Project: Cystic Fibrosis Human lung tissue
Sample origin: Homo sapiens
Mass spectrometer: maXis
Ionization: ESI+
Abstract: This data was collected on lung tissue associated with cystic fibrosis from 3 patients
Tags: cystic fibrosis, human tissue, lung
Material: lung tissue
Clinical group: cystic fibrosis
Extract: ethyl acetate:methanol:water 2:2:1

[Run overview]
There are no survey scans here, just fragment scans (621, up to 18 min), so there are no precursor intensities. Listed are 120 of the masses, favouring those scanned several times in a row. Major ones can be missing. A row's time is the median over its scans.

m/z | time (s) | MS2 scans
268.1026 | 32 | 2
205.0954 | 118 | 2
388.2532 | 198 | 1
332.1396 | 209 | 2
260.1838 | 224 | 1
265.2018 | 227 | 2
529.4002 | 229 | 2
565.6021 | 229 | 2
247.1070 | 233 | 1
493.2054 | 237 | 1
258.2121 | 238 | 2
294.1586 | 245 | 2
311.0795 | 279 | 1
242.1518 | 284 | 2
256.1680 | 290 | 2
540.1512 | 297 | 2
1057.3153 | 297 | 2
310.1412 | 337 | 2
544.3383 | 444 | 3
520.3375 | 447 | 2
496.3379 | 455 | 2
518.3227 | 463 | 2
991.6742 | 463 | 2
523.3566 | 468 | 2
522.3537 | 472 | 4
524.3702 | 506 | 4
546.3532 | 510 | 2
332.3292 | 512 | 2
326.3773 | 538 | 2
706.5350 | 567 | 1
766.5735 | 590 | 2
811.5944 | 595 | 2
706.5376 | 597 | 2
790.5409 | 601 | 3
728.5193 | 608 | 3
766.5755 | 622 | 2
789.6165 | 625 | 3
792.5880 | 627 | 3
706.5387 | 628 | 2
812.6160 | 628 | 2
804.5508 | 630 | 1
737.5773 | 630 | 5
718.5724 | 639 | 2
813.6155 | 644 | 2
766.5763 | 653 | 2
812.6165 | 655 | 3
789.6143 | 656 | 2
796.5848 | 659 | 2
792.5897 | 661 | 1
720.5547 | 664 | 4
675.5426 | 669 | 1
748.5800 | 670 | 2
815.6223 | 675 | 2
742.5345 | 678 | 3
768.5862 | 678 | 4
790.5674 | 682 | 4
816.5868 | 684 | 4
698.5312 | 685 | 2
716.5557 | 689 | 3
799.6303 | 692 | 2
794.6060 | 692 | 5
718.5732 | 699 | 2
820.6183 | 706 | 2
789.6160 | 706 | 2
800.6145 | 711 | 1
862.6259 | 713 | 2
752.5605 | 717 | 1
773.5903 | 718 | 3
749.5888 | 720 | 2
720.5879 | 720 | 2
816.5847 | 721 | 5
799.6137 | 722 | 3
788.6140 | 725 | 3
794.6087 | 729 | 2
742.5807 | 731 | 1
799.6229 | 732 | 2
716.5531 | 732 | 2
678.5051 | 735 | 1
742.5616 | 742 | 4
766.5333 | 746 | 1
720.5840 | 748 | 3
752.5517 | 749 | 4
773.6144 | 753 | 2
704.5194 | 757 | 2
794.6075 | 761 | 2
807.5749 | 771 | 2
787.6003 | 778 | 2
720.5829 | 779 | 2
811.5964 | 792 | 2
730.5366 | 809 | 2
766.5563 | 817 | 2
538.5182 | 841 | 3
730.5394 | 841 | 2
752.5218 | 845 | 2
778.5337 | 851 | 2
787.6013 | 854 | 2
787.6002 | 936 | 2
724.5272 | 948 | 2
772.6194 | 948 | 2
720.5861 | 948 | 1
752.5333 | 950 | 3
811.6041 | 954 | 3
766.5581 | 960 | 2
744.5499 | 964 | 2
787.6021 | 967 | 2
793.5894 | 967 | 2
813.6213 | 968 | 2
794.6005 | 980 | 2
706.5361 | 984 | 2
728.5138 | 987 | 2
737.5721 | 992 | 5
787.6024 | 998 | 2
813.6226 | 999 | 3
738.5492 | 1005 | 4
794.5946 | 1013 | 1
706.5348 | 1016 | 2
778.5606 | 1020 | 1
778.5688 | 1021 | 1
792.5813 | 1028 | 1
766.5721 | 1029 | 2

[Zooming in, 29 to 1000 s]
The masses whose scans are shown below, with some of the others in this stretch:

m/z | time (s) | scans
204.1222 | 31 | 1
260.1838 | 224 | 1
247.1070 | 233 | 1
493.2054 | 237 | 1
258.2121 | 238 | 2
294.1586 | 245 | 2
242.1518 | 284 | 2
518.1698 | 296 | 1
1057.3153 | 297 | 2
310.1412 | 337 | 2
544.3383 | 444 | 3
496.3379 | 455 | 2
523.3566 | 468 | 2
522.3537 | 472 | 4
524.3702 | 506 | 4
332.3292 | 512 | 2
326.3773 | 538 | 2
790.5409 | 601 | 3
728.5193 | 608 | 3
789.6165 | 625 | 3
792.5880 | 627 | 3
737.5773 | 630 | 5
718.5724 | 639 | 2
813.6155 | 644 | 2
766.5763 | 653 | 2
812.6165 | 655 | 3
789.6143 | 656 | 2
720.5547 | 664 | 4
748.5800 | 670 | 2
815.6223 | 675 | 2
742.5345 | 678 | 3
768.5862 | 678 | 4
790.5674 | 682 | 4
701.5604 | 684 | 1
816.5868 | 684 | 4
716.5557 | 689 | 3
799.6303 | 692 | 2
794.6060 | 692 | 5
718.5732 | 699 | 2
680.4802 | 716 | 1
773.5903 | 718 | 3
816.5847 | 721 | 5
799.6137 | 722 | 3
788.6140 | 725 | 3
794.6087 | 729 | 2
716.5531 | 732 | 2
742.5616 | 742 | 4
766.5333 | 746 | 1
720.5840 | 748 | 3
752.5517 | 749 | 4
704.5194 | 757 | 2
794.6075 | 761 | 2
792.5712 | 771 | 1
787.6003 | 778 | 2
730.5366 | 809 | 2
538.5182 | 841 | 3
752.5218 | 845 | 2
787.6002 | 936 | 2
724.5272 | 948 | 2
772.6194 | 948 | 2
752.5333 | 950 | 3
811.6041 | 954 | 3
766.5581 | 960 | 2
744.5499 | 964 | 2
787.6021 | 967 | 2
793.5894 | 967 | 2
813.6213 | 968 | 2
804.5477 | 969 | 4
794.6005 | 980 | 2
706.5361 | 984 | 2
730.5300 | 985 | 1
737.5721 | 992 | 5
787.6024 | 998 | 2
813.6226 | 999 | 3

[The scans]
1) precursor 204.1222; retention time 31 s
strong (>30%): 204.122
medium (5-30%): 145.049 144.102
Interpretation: Composition C9H18NO4+; not identified further.
Peak formulas, by exact mass: 144.102 C7H14NO2+ (loss of C2H4O2); 145.049 C6H9O4+ (loss of C3H9N); 204.122 C9H18NO4+ (precursor)

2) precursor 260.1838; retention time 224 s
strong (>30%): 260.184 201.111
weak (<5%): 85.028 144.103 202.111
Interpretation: Composition C13H26NO4+; not identified further.
Peak formulas, by exact mass: 85.028 C4H5O2+; 144.103 C7H14NO2+; 201.111 C10H17O4+ (loss of C3H9N); 260.184 C13H26NO4+ (precursor)

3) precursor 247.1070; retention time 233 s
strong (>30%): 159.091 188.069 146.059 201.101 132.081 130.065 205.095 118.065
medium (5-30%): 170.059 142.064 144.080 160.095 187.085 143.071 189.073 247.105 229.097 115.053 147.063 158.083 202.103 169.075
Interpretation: C13H14N2O3, seen as [M+H]+. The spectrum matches N-Acetyltryptophan, CC(=O)NC(Cc1c[nH]c2ccccc12)C(=O)O (MSI level 2).
Peak formulas, by exact mass: 115.053 C9H7+; 118.065 C8H8N+ (*c1c[nH]c2ccccc12); 130.065 C9H8N+ indolylmethyl (quinolinium); 132.081 C9H10N+ (*Cc1c[nH]c2ccccc12); 142.064 C10H8N+; 143.071 C7H11O3+; 144.080 C10H10N+; 146.059 C9H8NO+; 159.091 C10H11N2+ tryptophan immonium; 169.075 C11H9N2+ (loss of C2H6O3); 170.059 C11H8NO+ (loss of C2H7NO2); 187.085 C11H11N2O+ (loss of C2H4O2); 188.069 C11H10NO2+ (*C(Cc1c[nH]c2ccccc12)C(=O)O); 201.101 C12H13N2O+ (loss of CH2O2); 205.095 C11H13N2O2+ (loss of C2H2O); 229.097 C13H13N2O2+ (loss of H2O); 247.105 C13H15N2O3+ (precursor)

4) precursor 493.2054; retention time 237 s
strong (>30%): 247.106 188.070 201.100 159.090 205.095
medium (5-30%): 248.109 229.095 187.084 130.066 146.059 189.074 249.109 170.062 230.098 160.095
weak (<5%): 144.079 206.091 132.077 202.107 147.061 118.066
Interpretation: Elutes with scan 3, and the two masses fit one molecule, C13H14N2O3, as [M+H]+ there and [2M+H]+ here. The ion is then C26H29N4O6+.
Peak formulas, by exact mass: 130.066 C9H8N+; 132.077 C4H10N3O2+; 146.059 C9H8NO+; 159.090 C10H11N2+; 170.062 C11H8NO+; 188.070 C11H10NO2+; 206.091 C10H12N3O2+

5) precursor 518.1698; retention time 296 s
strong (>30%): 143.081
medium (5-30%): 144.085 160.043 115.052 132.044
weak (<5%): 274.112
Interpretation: [M+H]+ of piperacillin (C23H27N5O7S); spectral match. CCN1CCN(C(=O)NC(C(=O)NC2C(=O)N3C2SC(C)(C)C3C(=O)O)c2ccccc2)C(=O)C1=O No standard was run, so an isomer is possible.
Peak formulas, by exact mass: 115.052 C4H7N2O2+; 132.044 C8H6NO+; 143.081 C6H11N2O2+ (*N1CCN(CC)C(=O)C1=O); 160.043 C6H10NO2S+

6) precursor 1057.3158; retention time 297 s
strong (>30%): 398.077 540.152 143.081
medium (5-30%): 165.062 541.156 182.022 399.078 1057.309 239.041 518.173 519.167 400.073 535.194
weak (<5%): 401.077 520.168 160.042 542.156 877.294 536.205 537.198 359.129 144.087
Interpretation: Comes out with scan 5, and the two masses fit one molecule, C23H27N5O7S, as [M+H]+ there and [2M+Na]+ here. So this ion is probably C46H54N10NaO14S2+.
Peak formulas, by exact mass: 143.081 C6H11N2O2+; 1057.309 C46H54N10NaO14S2+ (precursor)

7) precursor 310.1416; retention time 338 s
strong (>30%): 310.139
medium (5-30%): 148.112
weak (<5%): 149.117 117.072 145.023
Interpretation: [M+H]+ of C17H18F3NO: Fluoxetine, CNCCC(Oc1ccc(C(F)(F)F)cc1)c1ccccc1. Class: Benzene and substituted derivatives.
Candidates for C17H18F3NO [M+H]+, with the chance of each: Fluoxetine, CNCCC(Oc1ccc(C(F)(F)F)cc1)c1ccccc1: 91%; something else: 9%
Peak formulas, by exact mass: 117.072 C6H10FO+; 310.139 C17H19F3NO+ (precursor)

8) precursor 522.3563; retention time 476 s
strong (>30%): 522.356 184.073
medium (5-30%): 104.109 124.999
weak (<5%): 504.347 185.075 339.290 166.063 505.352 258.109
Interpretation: LPC 18:1, C26H52NO7P, [M+H]+ (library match).
Peak formulas, by exact mass: 104.109 C5H14NO+; 166.063 C5H13NO3P+; 339.290 C21H39O3+; 504.347 C26H51NO6P+ (loss of H2O); 522.356 C26H53NO7P+ (precursor)

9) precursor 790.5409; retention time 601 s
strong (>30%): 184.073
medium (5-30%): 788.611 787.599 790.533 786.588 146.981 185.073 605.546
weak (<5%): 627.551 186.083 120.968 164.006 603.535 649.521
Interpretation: Tentative composition C45H77NO8P+.
Peak formulas, by exact mass: 120.968 C2H2O4P+; 790.533 C45H77NO8P+ (precursor)

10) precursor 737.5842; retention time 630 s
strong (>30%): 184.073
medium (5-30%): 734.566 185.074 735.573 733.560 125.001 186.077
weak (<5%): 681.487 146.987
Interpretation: Composition C39H82N2O8P+; not identified further.

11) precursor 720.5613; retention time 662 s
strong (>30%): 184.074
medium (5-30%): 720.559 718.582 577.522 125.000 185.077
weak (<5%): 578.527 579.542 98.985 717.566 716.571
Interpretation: [M+H]+ of PC 31:0, C39H78NO8P.
Peak formulas, by exact mass: 577.522 C37H69O4+; 720.559 C39H79NO8P+ (precursor)

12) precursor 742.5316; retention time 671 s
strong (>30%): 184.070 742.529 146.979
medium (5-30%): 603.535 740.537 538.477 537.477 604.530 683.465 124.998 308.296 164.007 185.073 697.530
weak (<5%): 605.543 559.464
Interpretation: Composition C39H78NNaO8P+; not identified further. This ion alone may not settle the call.
Peak formulas, by exact mass: 164.007 C2H8NNaO4P+; 308.296 C20H38NO+; 603.535 C37H72NaO4+; 683.465 C36H69NaO8P+ (loss of C3H9N); 742.529 C39H78NNaO8P+ (precursor)

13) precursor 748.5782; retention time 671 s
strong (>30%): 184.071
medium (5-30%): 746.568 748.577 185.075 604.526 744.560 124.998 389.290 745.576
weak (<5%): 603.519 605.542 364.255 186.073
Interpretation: Ion C41H83NO8P+, likely [M+H]+ of C41H82NO8P; structure open. Class: Glycerophospholipids. A better scan would help confirm this.

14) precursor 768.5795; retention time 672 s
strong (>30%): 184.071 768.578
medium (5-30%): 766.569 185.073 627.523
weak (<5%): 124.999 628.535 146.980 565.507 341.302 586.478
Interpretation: Tentative composition C44H83NO7P+. A better scan would help confirm this.

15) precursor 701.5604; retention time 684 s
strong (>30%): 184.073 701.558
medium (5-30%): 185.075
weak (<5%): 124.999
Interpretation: Ion C39H78N2O6P+, likely [M+H]+ of C39H77N2O6P; structure open.

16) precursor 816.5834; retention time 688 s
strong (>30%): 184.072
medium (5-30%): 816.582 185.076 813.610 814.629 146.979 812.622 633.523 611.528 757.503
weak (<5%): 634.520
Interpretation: Composition C46H84NNaO7P+; not identified further. This ion alone may not settle the call.

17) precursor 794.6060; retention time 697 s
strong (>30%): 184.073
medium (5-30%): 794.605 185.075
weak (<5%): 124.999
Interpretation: Ion C46H85NO7P+, likely [M+H]+ of C46H84NO7P; structure open.

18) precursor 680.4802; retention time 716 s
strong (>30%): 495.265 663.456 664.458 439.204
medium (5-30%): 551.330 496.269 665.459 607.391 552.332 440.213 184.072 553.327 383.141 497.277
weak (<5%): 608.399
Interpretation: [M+NH4]+ of C42H63O4P, probably Tris(2,4-di-tert-butylphenyl)phosphate, CC(C)(C)c1ccc(OP(=O)(Oc2ccc(C(C)(C)C)cc2C(C)(C)C)Oc2ccc(C(C)(C)C)cc2C(C)(C)C)c(C(C)(C)C)c1.
Candidates for C42H63O4P [M+NH4]+, with the chance of each: Tris(2,4-di-tert-butylphenyl)phosphate, CC(C)(C)c1ccc(OP(=O)(Oc2ccc(C(C)(C)C)cc2C(C)(C)C)Oc2ccc(C(C)(C)C)cc2C(C)(C)C)c(C(C)(C)C)c1: 79%; something else: 21%
Peak formulas, by exact mass: 383.141 C22H24O4P+; 439.204 C26H32O4P+; 495.265 C30H40O4P+; 497.277 C30H42O4P+; 551.330 C34H48O4P+; 607.391 C38H56O4P+ (loss of C4H11N); 663.456 C42H64O4P+ (loss of NH3)

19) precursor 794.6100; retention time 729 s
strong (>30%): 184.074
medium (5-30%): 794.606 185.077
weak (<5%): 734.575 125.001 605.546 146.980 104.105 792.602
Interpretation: Ion C46H85NO7P+, likely [M+H]+ of C46H84NO7P; structure open. Class: Glycerophospholipids.

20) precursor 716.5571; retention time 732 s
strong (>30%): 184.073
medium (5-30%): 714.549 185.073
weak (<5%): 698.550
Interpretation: Tentative composition C40H79NO7P+.
Peak formulas, by exact mass: 698.550 C40H77NO6P+ (loss of H2O)

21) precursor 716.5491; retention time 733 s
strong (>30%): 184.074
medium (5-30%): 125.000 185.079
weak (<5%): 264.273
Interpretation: Tentative composition C40H79NO7P+. A better scan would help confirm this.

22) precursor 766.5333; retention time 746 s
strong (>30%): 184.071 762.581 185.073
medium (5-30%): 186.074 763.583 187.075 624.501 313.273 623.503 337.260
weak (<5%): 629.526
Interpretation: Tentative composition C43H77NO8P+.

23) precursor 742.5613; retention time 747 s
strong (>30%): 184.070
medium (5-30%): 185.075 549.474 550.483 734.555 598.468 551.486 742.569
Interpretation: Tentative composition C40H82NNaO7P+. This ion alone may not settle the call.

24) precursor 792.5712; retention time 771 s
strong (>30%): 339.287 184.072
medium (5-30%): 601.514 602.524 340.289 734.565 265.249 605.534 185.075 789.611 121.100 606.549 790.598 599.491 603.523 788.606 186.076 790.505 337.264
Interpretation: Composition C42H83NO10P+; not identified further.
Peak formulas, by exact mass: 121.100 C9H13+; 339.287 C21H39O3+; 602.524 C35H73NO4P+; 605.534 C35H73O7+; 734.565 C40H81NO8P+ (loss of C2H2O2)

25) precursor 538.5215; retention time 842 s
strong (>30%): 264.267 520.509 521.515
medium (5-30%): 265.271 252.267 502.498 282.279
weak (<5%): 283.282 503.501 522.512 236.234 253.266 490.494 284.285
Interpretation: [M+H]+ of Cer 18:1;O2/16:0, C34H67NO3; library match, given at the level the spectrum supports.
Peak formulas, by exact mass: 252.267 C17H34N+; 264.267 C18H34N+; 282.279 C18H36NO+; 490.494 C33H64NO+ (loss of CH4O2); 502.498 C34H64NO+ (loss of 2 H2O); 520.509 C34H66NO2+ (loss of H2O)

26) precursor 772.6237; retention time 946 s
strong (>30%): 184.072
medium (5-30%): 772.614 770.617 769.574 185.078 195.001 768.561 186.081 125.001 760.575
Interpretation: Lipid: PC O-36:2 (C44H86NO7P, [M+H]+). Only the total of carbons and double bonds is known.

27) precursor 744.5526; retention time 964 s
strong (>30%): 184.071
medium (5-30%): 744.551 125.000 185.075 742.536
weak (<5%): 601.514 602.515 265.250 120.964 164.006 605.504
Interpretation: Composition C41H79NO8P+; not identified further.

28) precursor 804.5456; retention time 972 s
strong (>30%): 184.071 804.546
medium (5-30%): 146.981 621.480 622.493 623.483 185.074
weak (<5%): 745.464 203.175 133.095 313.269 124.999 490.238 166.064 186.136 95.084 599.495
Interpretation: Composition C44H80NNaO8P+; not identified further.
Peak formulas, by exact mass: 146.981 C2H5NaO4P+; 804.546 C44H80NNaO8P+ (precursor)

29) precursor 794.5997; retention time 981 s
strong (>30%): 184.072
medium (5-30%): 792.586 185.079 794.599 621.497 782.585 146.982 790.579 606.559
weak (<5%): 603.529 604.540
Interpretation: Composition C44H86NNaO7P+; not identified further. Class: Glycerophospholipids. This ion alone may not settle the call.

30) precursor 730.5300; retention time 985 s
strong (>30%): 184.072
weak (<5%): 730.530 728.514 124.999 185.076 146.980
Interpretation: Probably PC 32:3, C40H74NO8P, as [M+H]+. The selected precursor is its M+2 isotope peak.

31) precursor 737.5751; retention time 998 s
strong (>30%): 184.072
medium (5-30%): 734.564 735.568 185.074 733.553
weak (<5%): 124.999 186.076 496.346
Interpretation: Composition C39H82N2O8P+; not identified further.

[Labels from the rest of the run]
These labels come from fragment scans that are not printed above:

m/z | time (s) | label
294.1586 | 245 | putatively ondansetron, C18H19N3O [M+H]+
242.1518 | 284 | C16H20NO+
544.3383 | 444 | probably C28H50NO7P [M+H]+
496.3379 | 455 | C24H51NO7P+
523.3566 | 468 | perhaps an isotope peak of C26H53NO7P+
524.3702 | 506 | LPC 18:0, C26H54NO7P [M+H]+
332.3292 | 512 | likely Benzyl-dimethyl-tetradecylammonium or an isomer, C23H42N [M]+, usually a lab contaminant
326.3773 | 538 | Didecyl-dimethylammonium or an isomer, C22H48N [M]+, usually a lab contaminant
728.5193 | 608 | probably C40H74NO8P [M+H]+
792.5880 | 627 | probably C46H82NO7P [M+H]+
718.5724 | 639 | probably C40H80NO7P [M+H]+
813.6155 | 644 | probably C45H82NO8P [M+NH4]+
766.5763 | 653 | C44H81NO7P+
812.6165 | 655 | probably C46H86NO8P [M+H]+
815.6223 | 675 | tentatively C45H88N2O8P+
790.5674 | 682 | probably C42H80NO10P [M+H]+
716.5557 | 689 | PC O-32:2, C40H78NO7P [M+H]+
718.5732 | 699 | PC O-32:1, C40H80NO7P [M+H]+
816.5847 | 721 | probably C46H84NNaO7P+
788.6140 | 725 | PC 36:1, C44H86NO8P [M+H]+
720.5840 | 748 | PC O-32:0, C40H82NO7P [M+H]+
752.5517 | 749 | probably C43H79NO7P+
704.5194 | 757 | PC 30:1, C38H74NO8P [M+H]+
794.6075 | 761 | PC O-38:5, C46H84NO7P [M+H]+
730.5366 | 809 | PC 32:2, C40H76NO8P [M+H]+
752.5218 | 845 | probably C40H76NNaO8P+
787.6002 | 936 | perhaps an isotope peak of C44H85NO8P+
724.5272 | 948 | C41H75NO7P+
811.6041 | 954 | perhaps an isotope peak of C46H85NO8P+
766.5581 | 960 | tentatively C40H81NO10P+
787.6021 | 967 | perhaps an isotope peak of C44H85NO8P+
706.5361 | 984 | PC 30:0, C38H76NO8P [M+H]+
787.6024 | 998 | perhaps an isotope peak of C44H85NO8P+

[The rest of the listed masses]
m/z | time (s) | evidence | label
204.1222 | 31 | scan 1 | C9H18NO4+
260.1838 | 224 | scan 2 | C13H26NO4+
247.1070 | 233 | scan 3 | putatively N-Acetyltryptophan, C13H14N2O3 [M+H]+
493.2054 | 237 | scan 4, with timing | probably [2M+H]+ of the molecule that gives 247.1070 (putatively N-Acetyltryptophan)
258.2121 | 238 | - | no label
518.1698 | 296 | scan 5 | putatively piperacillin, C23H27N5O7S [M+H]+
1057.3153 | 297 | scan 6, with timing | probably [2M+Na]+ of the molecule that gives 518.1698 (putatively piperacillin)
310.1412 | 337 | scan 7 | Fluoxetine, C17H18F3NO [M+H]+
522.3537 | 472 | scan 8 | putatively LPC 18:1, C26H52NO7P [M+H]+
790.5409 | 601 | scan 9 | tentatively C45H77NO8P+
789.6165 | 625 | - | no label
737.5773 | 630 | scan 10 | C39H82N2O8P+
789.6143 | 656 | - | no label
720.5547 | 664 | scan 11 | PC 31:0, C39H78NO8P [M+H]+
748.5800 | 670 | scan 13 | probably C41H82NO8P [M+H]+
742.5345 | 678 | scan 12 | probably C39H78NNaO8P+
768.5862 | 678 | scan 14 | tentatively C44H83NO7P+
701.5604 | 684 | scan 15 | probably C39H77N2O6P [M+H]+
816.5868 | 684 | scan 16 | probably C46H84NNaO7P+
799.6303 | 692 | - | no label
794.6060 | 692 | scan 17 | probably C46H84NO7P [M+H]+
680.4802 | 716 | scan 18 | likely Tris(2,4-di-tert-butylphenyl)phosphate, C42H63O4P [M+NH4]+, usually a lab contaminant
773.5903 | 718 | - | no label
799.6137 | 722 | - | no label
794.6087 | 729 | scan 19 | probably C46H84NO7P [M+H]+
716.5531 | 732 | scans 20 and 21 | tentatively C40H79NO7P+
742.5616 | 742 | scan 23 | tentatively C40H82NNaO7P+
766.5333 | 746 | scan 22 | tentatively C43H77NO8P+
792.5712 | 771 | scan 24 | C42H83NO10P+
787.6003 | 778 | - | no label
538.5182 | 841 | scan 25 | putatively Cer 18:1;O2/16:0, C34H67NO3 [M+H]+
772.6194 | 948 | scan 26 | PC O-36:2, C44H86NO7P [M+H]+
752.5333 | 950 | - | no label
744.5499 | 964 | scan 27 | C41H79NO8P+
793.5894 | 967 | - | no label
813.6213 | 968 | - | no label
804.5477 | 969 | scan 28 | C44H80NNaO8P+
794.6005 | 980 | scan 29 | probably C44H86NNaO7P+
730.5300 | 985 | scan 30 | perhaps an isotope peak of C40H75NO8P+
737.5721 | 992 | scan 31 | C39H82N2O8P+
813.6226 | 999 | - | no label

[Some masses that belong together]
- At 233 s, 2 masses probably come from one molecule, putatively N-Acetyltryptophan (C13H14N2O3): 247.1070 [M+H]+ and 493.2054 [2M+H]+.
- At 296 s, 2 masses probably come from one molecule, putatively piperacillin (C23H27N5O7S): 518.1698 [M+H]+ and 1057.3153 [2M+Na]+.